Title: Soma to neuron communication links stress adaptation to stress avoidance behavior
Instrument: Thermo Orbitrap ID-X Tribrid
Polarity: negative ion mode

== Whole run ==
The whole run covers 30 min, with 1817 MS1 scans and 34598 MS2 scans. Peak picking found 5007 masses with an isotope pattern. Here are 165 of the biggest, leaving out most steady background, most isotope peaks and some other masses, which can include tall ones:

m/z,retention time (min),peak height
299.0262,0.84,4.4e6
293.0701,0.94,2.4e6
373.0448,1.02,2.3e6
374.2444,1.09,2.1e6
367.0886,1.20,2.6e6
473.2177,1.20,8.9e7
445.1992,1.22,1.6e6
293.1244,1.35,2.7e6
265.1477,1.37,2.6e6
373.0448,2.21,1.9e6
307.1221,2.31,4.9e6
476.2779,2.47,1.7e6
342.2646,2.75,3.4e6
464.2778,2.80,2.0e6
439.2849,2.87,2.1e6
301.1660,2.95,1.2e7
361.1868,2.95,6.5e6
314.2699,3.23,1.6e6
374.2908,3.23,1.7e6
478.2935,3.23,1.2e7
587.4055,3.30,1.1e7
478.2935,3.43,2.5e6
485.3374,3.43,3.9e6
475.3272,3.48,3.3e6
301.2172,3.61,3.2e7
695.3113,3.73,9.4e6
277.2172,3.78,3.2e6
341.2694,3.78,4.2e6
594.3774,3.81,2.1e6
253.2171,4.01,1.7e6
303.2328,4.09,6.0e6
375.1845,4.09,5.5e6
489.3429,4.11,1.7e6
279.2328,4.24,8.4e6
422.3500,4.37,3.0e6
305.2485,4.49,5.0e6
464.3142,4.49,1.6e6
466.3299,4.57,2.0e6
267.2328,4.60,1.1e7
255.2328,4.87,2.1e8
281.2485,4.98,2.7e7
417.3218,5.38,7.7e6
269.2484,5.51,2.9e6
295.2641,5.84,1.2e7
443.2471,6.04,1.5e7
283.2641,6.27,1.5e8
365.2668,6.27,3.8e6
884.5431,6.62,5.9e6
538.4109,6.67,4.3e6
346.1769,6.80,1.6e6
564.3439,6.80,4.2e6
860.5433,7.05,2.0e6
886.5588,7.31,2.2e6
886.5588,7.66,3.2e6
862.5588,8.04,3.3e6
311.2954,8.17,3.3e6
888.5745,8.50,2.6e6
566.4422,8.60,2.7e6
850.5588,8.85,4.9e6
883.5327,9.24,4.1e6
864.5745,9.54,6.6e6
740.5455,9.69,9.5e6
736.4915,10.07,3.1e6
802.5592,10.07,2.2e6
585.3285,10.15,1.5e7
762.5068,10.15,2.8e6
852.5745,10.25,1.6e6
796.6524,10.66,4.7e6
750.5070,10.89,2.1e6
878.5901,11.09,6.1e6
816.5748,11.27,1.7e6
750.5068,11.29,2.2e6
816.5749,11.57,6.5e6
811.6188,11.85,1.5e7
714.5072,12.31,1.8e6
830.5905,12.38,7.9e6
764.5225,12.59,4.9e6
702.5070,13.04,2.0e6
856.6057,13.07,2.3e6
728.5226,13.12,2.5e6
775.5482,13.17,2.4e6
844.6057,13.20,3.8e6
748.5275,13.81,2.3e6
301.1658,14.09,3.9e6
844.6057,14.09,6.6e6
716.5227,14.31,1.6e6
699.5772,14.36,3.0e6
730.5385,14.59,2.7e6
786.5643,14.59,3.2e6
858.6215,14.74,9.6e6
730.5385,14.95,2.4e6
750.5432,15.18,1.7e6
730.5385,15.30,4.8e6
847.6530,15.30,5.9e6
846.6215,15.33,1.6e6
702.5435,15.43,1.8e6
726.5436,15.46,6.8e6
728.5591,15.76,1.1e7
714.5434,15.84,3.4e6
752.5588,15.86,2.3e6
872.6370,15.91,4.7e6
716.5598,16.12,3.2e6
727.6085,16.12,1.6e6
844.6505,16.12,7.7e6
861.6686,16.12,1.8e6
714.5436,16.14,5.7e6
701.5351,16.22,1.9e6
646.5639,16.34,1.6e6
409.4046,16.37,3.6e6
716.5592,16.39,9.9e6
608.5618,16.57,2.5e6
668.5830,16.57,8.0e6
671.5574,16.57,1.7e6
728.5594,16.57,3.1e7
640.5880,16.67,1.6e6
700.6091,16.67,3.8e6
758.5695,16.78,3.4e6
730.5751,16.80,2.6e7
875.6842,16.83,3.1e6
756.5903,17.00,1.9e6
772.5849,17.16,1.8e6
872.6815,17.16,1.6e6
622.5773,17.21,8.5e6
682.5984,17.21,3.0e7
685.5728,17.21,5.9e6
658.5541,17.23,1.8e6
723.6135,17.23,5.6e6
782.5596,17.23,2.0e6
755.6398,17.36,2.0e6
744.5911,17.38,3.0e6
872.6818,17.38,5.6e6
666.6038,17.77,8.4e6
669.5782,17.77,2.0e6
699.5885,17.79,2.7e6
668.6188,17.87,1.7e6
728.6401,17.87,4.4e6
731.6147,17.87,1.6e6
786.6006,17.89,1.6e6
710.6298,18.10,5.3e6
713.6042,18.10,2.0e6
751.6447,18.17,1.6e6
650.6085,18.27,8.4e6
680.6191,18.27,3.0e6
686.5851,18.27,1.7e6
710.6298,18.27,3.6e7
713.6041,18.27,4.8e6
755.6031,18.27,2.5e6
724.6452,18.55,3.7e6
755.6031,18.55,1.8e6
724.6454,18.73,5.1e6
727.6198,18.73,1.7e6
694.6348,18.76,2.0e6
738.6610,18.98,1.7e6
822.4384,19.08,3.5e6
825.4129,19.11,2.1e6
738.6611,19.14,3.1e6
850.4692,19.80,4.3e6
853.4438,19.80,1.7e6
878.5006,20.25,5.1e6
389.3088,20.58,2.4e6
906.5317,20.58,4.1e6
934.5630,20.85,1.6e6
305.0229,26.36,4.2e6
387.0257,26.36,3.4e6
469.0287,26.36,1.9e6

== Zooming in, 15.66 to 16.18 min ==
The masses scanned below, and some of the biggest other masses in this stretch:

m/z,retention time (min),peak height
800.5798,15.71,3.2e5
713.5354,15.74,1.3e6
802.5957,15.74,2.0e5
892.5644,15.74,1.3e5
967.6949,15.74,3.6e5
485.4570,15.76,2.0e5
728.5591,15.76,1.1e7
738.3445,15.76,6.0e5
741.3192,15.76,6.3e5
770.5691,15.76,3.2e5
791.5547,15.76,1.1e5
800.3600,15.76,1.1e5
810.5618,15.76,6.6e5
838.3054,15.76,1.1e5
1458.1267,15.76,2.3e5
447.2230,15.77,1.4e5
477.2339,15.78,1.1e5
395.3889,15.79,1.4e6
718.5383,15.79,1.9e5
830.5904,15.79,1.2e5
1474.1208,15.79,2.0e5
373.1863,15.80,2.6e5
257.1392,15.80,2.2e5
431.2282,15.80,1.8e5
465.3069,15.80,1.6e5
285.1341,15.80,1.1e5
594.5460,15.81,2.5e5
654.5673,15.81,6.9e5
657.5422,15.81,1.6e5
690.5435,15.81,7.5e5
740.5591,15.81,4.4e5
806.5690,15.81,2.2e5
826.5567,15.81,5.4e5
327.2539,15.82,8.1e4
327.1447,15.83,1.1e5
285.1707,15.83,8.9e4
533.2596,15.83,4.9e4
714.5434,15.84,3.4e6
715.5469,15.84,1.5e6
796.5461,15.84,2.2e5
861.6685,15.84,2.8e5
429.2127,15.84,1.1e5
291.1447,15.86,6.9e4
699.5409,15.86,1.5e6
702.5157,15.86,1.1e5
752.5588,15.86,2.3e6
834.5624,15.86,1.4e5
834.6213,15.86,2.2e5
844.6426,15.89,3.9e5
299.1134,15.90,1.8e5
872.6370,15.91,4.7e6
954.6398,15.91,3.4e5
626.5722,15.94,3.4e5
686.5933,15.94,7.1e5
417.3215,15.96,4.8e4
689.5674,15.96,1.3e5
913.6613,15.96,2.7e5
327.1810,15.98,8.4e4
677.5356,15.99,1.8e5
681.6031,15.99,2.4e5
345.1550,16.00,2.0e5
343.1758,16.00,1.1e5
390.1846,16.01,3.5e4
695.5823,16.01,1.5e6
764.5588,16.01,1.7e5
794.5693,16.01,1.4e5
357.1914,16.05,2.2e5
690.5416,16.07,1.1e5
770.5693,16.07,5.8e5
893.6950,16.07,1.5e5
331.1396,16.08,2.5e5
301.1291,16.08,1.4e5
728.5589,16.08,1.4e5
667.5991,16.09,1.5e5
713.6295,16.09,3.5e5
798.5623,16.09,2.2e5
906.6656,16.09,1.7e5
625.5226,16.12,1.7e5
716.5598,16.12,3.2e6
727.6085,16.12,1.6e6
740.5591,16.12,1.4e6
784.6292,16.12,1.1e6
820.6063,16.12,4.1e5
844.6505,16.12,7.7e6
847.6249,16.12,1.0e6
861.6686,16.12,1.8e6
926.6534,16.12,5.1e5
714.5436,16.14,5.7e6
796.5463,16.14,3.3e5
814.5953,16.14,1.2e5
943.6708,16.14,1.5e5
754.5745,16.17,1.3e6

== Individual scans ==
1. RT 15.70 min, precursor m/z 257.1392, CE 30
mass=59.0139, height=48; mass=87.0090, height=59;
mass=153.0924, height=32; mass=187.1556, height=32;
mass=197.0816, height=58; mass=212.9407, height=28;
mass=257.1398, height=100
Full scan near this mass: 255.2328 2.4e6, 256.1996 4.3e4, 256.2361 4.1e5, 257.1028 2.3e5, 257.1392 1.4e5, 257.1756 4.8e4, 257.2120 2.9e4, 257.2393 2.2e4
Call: Tentative composition C13H21O5-. Estimated probability 0.78. The spectrum may be mixed.
Peaks:
- 59.0139: C2H3O2-
- 87.0090: C3H3O3-
- 153.0924: C9H13O2-
- 197.0816: C10H13O4-
- 257.1398: C13H21O5- precursor

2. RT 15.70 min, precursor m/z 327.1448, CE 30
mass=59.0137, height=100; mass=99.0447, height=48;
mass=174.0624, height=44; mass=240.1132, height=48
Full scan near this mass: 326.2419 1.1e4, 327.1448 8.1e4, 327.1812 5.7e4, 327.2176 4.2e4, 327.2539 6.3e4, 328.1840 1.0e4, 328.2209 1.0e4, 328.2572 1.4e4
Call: Tentative composition C16H23O7-. This ion alone may not settle the call. Estimated probability 0.77. The spectrum may be mixed.
Peaks:
- 59.0137: C2H3O2-
- 99.0447: C5H7O2-

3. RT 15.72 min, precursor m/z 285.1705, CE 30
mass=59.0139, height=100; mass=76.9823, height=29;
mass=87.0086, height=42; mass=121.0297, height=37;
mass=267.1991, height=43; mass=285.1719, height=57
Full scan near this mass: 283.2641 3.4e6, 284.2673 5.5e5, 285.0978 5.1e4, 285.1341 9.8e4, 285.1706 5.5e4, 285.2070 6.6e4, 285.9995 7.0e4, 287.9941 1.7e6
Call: Tentative composition C15H25O5-. Estimated probability 0.64. The spectrum may be mixed.
Peaks:
- 59.0139: C2H3O2-
- 87.0086: C3H3O3-
- 121.0297: C7H5O2-
- 285.1719: C15H25O5- precursor

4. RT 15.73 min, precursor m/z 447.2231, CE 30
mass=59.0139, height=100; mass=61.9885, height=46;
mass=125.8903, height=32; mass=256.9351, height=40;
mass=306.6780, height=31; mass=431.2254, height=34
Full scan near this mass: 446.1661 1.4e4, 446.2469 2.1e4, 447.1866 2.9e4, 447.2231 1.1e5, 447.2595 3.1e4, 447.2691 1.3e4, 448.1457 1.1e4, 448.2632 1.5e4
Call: Ion formula C21H35O10-; adduct and structure open. A better scan would help confirm this. Some main peaks are unassigned, so the spectrum may be mixed.

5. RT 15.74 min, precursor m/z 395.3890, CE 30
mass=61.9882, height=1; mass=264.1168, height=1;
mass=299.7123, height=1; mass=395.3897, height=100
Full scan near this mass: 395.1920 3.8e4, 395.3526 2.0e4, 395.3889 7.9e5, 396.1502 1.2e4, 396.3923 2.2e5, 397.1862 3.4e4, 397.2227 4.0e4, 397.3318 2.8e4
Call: Tentative composition C26H51O2-.

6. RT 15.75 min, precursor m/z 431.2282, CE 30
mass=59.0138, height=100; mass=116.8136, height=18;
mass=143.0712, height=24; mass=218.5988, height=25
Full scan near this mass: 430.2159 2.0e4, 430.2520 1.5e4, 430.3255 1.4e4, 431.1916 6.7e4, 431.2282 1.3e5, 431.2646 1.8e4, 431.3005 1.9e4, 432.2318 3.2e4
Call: Tentative composition C21H35O9-. Estimated probability 0.66.
Peaks:
- 59.0138: C2H3O2-
- 143.0712: C7H11O3-

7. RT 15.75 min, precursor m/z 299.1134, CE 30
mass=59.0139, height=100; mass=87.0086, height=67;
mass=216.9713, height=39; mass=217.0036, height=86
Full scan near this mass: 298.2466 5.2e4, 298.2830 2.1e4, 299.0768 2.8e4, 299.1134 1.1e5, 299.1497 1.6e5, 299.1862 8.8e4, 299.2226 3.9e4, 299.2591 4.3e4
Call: Tentative composition C14H19O7-. Estimated probability 0.64. The spectrum may be mixed.
Peaks:
- 59.0139: C2H3O2-
- 87.0086: C3H3O3-

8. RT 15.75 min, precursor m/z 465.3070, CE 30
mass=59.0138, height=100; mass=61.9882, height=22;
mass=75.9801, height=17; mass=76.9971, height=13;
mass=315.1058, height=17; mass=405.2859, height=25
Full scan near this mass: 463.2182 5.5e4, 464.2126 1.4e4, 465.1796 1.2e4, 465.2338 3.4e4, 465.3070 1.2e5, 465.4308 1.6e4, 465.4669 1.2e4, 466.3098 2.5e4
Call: Neutral losses: C2H4O2 to 405.2859. Ranked ion formulas (unconfirmed): C24H41N4O5-, score 0.36; C23H45O9-, score 0.12.

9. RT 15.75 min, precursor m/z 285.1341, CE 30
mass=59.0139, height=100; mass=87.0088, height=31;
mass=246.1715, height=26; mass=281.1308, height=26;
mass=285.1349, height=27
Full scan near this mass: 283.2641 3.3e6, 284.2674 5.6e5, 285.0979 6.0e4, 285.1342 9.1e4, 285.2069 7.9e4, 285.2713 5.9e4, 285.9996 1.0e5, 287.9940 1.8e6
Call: Ion C14H21O6-, likely [M-H]- of C14H22O6; structure open. Estimated probability 0.73. The spectrum may be mixed.
Peaks:
- 59.0139: C2H3O2-
- 87.0088: C3H3O3-
- 285.1349: C14H21O6- precursor

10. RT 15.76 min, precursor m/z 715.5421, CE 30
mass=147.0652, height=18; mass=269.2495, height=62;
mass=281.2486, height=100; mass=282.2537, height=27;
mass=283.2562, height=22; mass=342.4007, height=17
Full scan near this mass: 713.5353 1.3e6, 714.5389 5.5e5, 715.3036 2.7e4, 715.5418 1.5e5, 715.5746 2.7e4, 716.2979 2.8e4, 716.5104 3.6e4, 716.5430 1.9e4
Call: Tentative composition C44H73O7-. The selected precursor is its M+2 isotope peak. Estimated probability 0.56.

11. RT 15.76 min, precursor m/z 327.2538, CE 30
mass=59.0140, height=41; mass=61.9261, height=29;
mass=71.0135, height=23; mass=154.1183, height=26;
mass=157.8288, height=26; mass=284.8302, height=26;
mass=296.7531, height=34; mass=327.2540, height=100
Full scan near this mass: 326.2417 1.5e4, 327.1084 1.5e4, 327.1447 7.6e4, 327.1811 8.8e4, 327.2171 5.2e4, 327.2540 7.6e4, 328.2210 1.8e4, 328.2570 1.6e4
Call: Tentative composition C19H35O4-. The spectrum may be mixed.

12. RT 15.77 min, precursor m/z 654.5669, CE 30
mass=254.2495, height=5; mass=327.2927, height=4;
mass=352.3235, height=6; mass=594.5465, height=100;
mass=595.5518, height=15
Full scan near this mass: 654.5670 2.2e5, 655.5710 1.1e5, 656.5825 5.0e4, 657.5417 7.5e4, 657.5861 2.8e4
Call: [M+CH3COO]- of Cer 37:1;O3, C37H73NO4. Estimated probability 0.94.
Peaks:
- 254.2495: C16H32NO-
- 594.5465: C37H72NO4-

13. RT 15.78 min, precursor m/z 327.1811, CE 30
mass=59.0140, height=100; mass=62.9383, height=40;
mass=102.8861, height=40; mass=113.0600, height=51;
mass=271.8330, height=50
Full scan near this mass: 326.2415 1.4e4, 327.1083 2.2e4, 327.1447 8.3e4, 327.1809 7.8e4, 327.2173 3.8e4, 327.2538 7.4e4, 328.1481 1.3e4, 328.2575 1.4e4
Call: Tentative composition C17H27O6-. Estimated probability 0.83. The spectrum may be mixed.
Peaks:
- 59.0140: C2H3O2-
- 113.0600: C6H9O2-

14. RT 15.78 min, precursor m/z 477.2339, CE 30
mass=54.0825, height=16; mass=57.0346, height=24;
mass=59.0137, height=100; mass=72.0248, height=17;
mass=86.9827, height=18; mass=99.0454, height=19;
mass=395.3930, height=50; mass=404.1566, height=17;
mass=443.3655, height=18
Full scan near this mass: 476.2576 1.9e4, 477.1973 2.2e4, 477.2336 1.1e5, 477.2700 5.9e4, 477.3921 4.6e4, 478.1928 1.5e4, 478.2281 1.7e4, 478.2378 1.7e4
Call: Ion formula C22H37O11-; adduct and structure open. A better scan would help confirm this. Estimated probability 0.94. The spectrum may be mixed.
Peaks:
- 57.0346: C3H5O-
- 59.0137: C2H3O2-
- 99.0454: C5H7O2-

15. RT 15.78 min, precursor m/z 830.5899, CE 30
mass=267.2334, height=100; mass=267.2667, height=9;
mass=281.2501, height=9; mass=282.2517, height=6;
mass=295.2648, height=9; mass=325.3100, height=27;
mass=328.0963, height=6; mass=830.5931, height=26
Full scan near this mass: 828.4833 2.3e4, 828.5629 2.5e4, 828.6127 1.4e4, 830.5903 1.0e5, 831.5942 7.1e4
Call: Tentative composition C45H85NO10P-. Estimated probability 0.66.
Peaks:
- 267.2334: C17H31O2-
- 295.2648: C19H35O2-
- 328.0963: C14H19NO6P-
- 830.5931: C45H85NO10P- precursor

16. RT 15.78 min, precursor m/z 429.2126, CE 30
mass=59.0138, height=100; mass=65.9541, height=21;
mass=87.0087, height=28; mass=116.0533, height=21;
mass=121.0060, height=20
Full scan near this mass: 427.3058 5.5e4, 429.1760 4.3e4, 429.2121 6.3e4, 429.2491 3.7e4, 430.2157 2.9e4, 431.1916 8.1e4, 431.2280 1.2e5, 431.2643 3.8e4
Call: Tentative composition C21H33O9-. A better scan would help confirm this. Estimated probability 0.72. The spectrum may be mixed.
Peaks:
- 59.0138: C2H3O2-
- 87.0087: C3H3O3-

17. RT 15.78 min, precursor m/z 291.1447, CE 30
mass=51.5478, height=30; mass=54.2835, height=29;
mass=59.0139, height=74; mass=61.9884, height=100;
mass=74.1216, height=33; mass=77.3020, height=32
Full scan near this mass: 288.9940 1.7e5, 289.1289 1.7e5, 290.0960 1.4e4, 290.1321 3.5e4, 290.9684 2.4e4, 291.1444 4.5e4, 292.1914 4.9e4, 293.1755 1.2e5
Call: Ion formula C13H23O7-; adduct and structure open. This ion alone may not settle the call. Some main peaks are unassigned, so the spectrum may be mixed.

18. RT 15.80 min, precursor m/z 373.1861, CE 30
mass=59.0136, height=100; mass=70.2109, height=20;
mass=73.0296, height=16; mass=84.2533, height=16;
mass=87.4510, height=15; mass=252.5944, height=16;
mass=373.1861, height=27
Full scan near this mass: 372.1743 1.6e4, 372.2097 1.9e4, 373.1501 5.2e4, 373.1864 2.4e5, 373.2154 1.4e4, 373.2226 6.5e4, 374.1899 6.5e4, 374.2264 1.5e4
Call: Ion formula C18H29O8-; adduct and structure open. A better scan would help confirm this. Estimated probability 0.96.
Peaks:
- 59.0136: C2H3O2-
- 73.0296: C3H5O2-
- 373.1861: C18H29O8- precursor

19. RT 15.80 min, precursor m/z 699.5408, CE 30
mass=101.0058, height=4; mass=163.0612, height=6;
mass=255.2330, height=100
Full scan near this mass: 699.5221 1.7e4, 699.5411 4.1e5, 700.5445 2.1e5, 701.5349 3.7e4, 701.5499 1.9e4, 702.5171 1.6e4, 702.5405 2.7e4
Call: Tentative composition C40H75O9-. A better scan would help confirm this. Estimated probability 0.85.
Peaks:
- 163.0612: C6H11O5-
- 255.2330: C16H31O2-

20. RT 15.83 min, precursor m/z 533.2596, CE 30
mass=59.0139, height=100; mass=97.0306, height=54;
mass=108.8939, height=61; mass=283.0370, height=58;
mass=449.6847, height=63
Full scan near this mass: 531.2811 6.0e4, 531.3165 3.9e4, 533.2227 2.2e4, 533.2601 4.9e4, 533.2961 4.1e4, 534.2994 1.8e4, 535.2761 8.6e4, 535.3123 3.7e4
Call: Tentative composition C25H41O12-. This ion alone may not settle the call. Some main peaks are unassigned, so the spectrum may be mixed. The spectrum may be mixed.

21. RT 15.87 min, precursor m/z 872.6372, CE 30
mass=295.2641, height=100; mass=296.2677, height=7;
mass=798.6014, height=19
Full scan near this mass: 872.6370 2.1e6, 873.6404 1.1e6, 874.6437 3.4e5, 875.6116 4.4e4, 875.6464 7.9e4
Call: PC 19:1_19:1, C46H88NO8P, [M+CH3COO]-; phosphatidylcholine by its class-specific fragments.
Peaks:
- 295.2641: C19H35O2-
- 798.6014: C45H85NO8P-

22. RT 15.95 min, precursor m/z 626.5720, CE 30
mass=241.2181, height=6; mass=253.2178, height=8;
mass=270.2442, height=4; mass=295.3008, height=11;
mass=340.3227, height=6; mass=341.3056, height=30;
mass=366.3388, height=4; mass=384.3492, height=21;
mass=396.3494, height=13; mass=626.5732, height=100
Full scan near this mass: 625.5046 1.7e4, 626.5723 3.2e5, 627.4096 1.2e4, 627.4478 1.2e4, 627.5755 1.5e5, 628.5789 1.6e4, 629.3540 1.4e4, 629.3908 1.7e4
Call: Ion formula C38H76NO5-; adduct and structure open. Estimated probability 1.00. Likely class: Sphingolipids.
Peaks:
- 241.2181: C15H29O2-
- 253.2178: C16H29O2-
- 270.2442: C16H32NO2-
- 295.3008: C20H39O-
- 340.3227: C21H42NO2-
- 341.3056: C21H41O3-
- 384.3492: C23H46NO3-
- 396.3494: C24H46NO3-
- 626.5732: C38H76NO5- precursor

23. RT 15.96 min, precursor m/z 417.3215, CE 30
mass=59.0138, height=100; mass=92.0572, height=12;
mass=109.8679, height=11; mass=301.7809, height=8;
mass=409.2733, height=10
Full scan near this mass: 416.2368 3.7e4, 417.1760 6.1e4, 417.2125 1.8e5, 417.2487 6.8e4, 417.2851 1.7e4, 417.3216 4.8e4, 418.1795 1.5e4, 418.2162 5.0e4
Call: Ion formula C23H45O6-; adduct and structure open. Estimated probability 0.91.
Peaks:
- 59.0138: C2H3O2-

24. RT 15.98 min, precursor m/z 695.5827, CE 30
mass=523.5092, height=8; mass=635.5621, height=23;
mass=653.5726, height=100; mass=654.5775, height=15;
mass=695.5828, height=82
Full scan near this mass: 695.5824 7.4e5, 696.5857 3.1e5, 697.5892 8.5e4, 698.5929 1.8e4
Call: Ion formula C42H79O7-; adduct and structure open. Estimated probability 0.99.
Peaks:
- 523.5092: C34H67O3-
- 635.5621: C40H75O5-
- 653.5726: C40H77O6-
- 695.5828: C42H79O7- precursor

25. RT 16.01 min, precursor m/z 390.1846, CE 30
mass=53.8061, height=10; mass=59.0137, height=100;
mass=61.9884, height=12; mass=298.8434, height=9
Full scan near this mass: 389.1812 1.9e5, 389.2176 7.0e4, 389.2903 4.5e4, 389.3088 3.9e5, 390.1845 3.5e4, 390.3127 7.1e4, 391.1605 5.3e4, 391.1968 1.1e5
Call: Ion formula C18H29O9-; adduct and structure open. The selected precursor is its M+1 isotope peak. Estimated probability 0.95. The spectrum may be mixed.

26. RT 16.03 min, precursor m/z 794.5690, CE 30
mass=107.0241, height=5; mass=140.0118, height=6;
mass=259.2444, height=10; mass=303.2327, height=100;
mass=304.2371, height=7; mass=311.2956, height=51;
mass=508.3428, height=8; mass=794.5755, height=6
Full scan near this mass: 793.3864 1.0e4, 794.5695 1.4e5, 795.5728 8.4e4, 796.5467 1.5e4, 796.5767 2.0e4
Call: Lipid: PE 20:0_20:4 (C45H82NO8P, [M-H]-). Chain lengths come from the fragments; sn-positions and double-bond positions are open.
Peaks:
- 140.0118: C2H7NO4P-
- 303.2327: C20H31O2-
- 311.2956: C20H39O2-
- 794.5755: C45H81NO8P- precursor

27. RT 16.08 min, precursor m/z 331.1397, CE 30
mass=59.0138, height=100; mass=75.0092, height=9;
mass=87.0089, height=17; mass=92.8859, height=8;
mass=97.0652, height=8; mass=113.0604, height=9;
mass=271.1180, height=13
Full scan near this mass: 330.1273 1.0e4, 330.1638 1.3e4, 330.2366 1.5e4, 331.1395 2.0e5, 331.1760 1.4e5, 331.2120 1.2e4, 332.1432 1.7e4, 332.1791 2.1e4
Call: Ion formula C15H23O8-; adduct and structure open. Estimated probability 0.99.
Peaks:
- 59.0138: C2H3O2-
- 75.0092: C2H3O3-
- 87.0089: C3H3O3-
- 97.0652: C6H9O-
- 113.0604: C6H9O2-
- 271.1180: C13H19O6-

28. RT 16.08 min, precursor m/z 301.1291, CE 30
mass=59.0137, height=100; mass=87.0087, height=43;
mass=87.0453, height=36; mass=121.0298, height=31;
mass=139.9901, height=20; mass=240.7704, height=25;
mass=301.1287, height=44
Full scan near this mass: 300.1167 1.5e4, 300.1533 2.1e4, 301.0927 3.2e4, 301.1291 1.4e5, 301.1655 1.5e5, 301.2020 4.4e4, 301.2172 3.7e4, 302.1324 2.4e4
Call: Ion formula C14H21O7-; adduct and structure open. Estimated probability 0.95.
Peaks:
- 59.0137: C2H3O2-
- 87.0087: C3H3O3-
- 87.0453: C4H7O2-
- 121.0298: C7H5O2-
- 301.1287: C14H21O7- precursor

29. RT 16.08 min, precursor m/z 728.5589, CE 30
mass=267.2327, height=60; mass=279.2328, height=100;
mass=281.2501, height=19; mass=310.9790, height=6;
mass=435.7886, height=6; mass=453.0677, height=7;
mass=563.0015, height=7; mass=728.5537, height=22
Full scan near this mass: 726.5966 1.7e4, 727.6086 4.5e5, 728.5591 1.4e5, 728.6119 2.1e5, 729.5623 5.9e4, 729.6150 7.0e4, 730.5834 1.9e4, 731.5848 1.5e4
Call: Ion C41H79NO7P-, likely [M-H]- of C41H80NO7P; structure open. Estimated probability 0.97. Likely class: Glycerophospholipids.
Peaks:
- 267.2327: C17H31O2-
- 279.2328: C18H31O2-
- 728.5537: C41H79NO7P- precursor

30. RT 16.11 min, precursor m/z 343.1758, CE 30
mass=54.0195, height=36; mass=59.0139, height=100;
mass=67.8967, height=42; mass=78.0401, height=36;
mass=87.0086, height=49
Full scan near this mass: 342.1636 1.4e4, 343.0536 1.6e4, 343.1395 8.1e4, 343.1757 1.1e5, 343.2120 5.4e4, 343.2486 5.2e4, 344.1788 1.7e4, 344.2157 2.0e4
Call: Ion formula C17H27O7-; adduct and structure open. Estimated probability 0.91.
Peaks:
- 59.0139: C2H3O2-
- 87.0086: C3H3O3-

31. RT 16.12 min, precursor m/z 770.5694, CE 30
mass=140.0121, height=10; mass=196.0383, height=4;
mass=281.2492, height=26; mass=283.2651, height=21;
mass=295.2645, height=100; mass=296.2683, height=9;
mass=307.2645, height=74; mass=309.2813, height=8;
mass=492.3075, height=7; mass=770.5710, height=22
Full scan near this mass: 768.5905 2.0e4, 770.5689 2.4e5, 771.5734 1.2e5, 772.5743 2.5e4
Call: The fragments point to phosphatidylethanolamine: PE 19:1_19:1, C43H82NO8P, [M-H]-. Chain lengths come from the fragments; sn-positions and double-bond positions are open.
Peaks:
- 140.0121: C2H7NO4P-
- 196.0383: C5H11NO5P-
- 281.2492: C18H33O2-
- 283.2651: C18H35O2-
- 295.2645: C19H35O2-
- 307.2645: C20H35O2-
- 770.5710: C43H81NO8P- precursor

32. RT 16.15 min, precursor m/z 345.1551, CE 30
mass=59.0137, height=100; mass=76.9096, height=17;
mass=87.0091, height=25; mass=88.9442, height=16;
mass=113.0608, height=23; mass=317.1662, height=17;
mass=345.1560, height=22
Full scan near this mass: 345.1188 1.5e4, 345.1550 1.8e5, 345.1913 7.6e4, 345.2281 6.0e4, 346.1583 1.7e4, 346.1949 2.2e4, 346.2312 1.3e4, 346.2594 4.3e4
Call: Ion formula C16H25O8-; adduct and structure open. Estimated probability 0.97.
Peaks:
- 59.0137: C2H3O2-
- 87.0091: C3H3O3-
- 113.0608: C6H9O2-
- 345.1560: C16H25O8- precursor

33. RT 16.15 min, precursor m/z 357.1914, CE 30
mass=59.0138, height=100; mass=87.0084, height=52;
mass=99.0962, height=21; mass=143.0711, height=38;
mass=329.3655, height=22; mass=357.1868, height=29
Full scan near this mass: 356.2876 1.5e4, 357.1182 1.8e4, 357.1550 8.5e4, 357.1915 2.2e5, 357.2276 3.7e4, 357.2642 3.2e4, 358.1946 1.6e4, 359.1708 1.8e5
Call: Tentative composition C18H29O7-. Estimated probability 0.85.
Peaks:
- 59.0138: C2H3O2-
- 87.0084: C3H3O3-
- 143.0711: C7H11O3-

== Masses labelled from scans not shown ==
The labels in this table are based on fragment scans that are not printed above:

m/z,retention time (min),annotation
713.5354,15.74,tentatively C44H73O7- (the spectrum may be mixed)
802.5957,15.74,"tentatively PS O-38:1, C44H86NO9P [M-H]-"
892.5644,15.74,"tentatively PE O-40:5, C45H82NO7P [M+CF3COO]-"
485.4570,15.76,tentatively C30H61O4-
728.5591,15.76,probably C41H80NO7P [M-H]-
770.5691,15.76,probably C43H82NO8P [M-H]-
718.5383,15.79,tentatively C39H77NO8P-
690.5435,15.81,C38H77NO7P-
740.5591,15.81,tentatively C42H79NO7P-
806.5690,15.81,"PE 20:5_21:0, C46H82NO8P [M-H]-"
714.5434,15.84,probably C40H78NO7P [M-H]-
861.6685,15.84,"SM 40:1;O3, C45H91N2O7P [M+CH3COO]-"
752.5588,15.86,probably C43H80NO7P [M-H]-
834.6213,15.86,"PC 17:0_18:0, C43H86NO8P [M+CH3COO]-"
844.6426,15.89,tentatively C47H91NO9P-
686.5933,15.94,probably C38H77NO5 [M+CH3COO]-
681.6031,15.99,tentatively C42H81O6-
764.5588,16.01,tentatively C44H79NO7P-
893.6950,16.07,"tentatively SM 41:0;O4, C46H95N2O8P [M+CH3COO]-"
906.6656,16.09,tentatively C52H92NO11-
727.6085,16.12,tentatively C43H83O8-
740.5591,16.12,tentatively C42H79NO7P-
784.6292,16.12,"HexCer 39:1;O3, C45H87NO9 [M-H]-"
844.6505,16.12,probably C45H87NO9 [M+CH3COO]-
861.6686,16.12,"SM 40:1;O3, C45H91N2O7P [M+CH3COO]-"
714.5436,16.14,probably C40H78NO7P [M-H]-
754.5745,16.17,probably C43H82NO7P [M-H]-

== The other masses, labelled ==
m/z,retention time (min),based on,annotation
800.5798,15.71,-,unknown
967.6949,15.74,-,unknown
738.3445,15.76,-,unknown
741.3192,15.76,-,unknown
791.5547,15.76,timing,probably [M+NO3]- of the molecule that gives 728.5591 (C41H80NO7P)
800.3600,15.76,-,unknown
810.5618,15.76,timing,probably [M-H+CH3COONa]- of the molecule that gives 728.5591 (C41H80NO7P)
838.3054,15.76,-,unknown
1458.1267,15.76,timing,probably [2M-H]- of the molecule that gives 728.5591 (C41H80NO7P)
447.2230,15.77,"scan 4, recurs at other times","probably C21H35O10- (the spectrum may be mixed) (perhaps background, or a peak's tail)"
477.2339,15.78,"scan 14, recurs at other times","probably C22H37O11- (the spectrum may be mixed) (perhaps background, or a peak's tail)"
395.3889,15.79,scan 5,tentatively C26H51O2-
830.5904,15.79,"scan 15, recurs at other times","tentatively C45H85NO10P- (perhaps background, or a peak's tail)"
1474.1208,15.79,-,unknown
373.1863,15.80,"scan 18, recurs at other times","probably C18H29O8- (perhaps background, or a peak's tail)"
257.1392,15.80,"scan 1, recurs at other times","tentatively C13H21O5- (the spectrum may be mixed) (perhaps background, or a peak's tail)"
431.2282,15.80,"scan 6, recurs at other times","tentatively C21H35O9- (perhaps background, or a peak's tail)"
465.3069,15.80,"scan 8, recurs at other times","unknown (perhaps background, or a peak's tail)"
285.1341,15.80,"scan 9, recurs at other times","probably C14H22O6 [M-H]- (the spectrum may be mixed) (perhaps background, or a peak's tail)"
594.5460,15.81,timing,probably [M-H]- of the molecule that gives 654.5673 (Cer 37:1;O3)
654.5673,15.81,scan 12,"Cer 37:1;O3, C37H73NO4 [M+CH3COO]-"
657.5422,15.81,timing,probably [M+NO3]- of the molecule that gives 654.5673 (Cer 37:1;O3)
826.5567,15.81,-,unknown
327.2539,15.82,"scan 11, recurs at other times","tentatively C19H35O4- (the spectrum may be mixed) (perhaps background, or a peak's tail)"
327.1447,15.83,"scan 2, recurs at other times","tentatively C16H23O7- (the spectrum may be mixed) (perhaps background, or a peak's tail)"
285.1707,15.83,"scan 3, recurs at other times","tentatively C15H25O5- (the spectrum may be mixed) (perhaps background, or a peak's tail)"
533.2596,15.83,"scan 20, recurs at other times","tentatively C25H41O12- (the spectrum may be mixed) (perhaps background, or a peak's tail)"
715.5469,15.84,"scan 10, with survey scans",probably an isotope peak of 714.5434
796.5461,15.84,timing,probably [M-H+CH3COONa]- of the molecule that gives 714.5434 (C40H78NO7P)
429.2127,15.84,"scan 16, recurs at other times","tentatively C21H33O9- (the spectrum may be mixed) (perhaps background, or a peak's tail)"
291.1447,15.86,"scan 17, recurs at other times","probably C13H23O7- (the spectrum may be mixed) (perhaps background, or a peak's tail)"
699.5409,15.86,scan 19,tentatively C40H75O9-
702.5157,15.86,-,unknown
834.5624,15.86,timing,probably [M-H+CH3COONa]- of the molecule that gives 752.5588 (C43H80NO7P)
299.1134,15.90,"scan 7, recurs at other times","tentatively C14H19O7- (the spectrum may be mixed) (perhaps background, or a peak's tail)"
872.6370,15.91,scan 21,"PC 19:1_19:1, C46H88NO8P [M+CH3COO]-"
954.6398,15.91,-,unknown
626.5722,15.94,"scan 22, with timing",probably [M-H]- of the molecule that gives 686.5933 (C38H77NO5)
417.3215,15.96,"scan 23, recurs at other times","C23H45O6- (perhaps background, or a peak's tail)"
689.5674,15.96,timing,probably [M+NO3]- of the molecule that gives 686.5933 (C38H77NO5)
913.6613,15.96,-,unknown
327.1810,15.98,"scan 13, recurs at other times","tentatively C17H27O6- (the spectrum may be mixed) (perhaps background, or a peak's tail)"
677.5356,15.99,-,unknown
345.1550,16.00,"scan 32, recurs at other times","C16H25O8- (perhaps background, or a peak's tail)"
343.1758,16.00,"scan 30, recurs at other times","C17H27O7- (perhaps background, or a peak's tail)"
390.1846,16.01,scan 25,perhaps an isotope peak of C18H29O9-
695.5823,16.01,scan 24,C42H79O7-
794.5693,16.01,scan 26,"PE 20:0_20:4, C45H82NO8P [M-H]-"
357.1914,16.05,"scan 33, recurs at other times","tentatively C18H29O7- (perhaps background, or a peak's tail)"
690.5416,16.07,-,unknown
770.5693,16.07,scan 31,"PE 19:1_19:1, C43H82NO8P [M-H]-"
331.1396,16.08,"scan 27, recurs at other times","C15H23O8- (perhaps background, or a peak's tail)"
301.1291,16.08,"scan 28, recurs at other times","C14H21O7- (perhaps background, or a peak's tail)"
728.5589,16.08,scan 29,probably C41H80NO7P [M-H]-
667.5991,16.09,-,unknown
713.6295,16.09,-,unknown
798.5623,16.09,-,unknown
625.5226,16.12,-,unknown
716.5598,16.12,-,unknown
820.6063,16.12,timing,probably [M+Cl]- of the molecule that gives 784.6292 (HexCer 39:1;O3)
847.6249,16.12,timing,probably [M+NO3]- of the molecule that gives 784.6292 (HexCer 39:1;O3)
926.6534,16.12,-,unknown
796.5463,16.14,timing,probably [M-H+CH3COONa]- of the molecule that gives 714.5436 (C40H78NO7P)
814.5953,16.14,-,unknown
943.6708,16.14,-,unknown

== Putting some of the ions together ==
- At 15.76 min, 4 masses probably come from one molecule, C41H80NO7P: 728.5591 [M-H]-, 791.5547 [M+NO3]-, 810.5618 [M-H+CH3COONa]- and 1458.1267 [2M-H]-.
- At 15.81 min, 3 masses probably come from one molecule, Cer 37:1;O3 (C37H73NO4): 654.5673 [M+CH3COO]-, 594.5460 [M-H]- and 657.5422 [M+NO3]-.
- At 15.84 min, 2 masses probably come from one molecule, C40H78NO7P: 714.5434 [M-H]- and 796.5461 [M-H+CH3COONa]-.
- At 15.86 min, 2 masses probably come from one molecule, C43H80NO7P: 752.5588 [M-H]- and 834.5624 [M-H+CH3COONa]-.
- At 15.94 min, 3 masses probably come from one molecule, C38H77NO5: 686.5933 [M+CH3COO]-, 626.5722 [M-H]- and 689.5674 [M+NO3]-.
- At 16.12 min, 3 masses probably come from one molecule, HexCer 39:1;O3 (C45H87NO9): 784.6292 [M-H]-, 820.6063 [M+Cl]- and 847.6249 [M+NO3]-.
- At 16.14 min, 2 masses probably come from one molecule, C40H78NO7P: 714.5436 [M-H]- and 796.5463 [M-H+CH3COONa]-.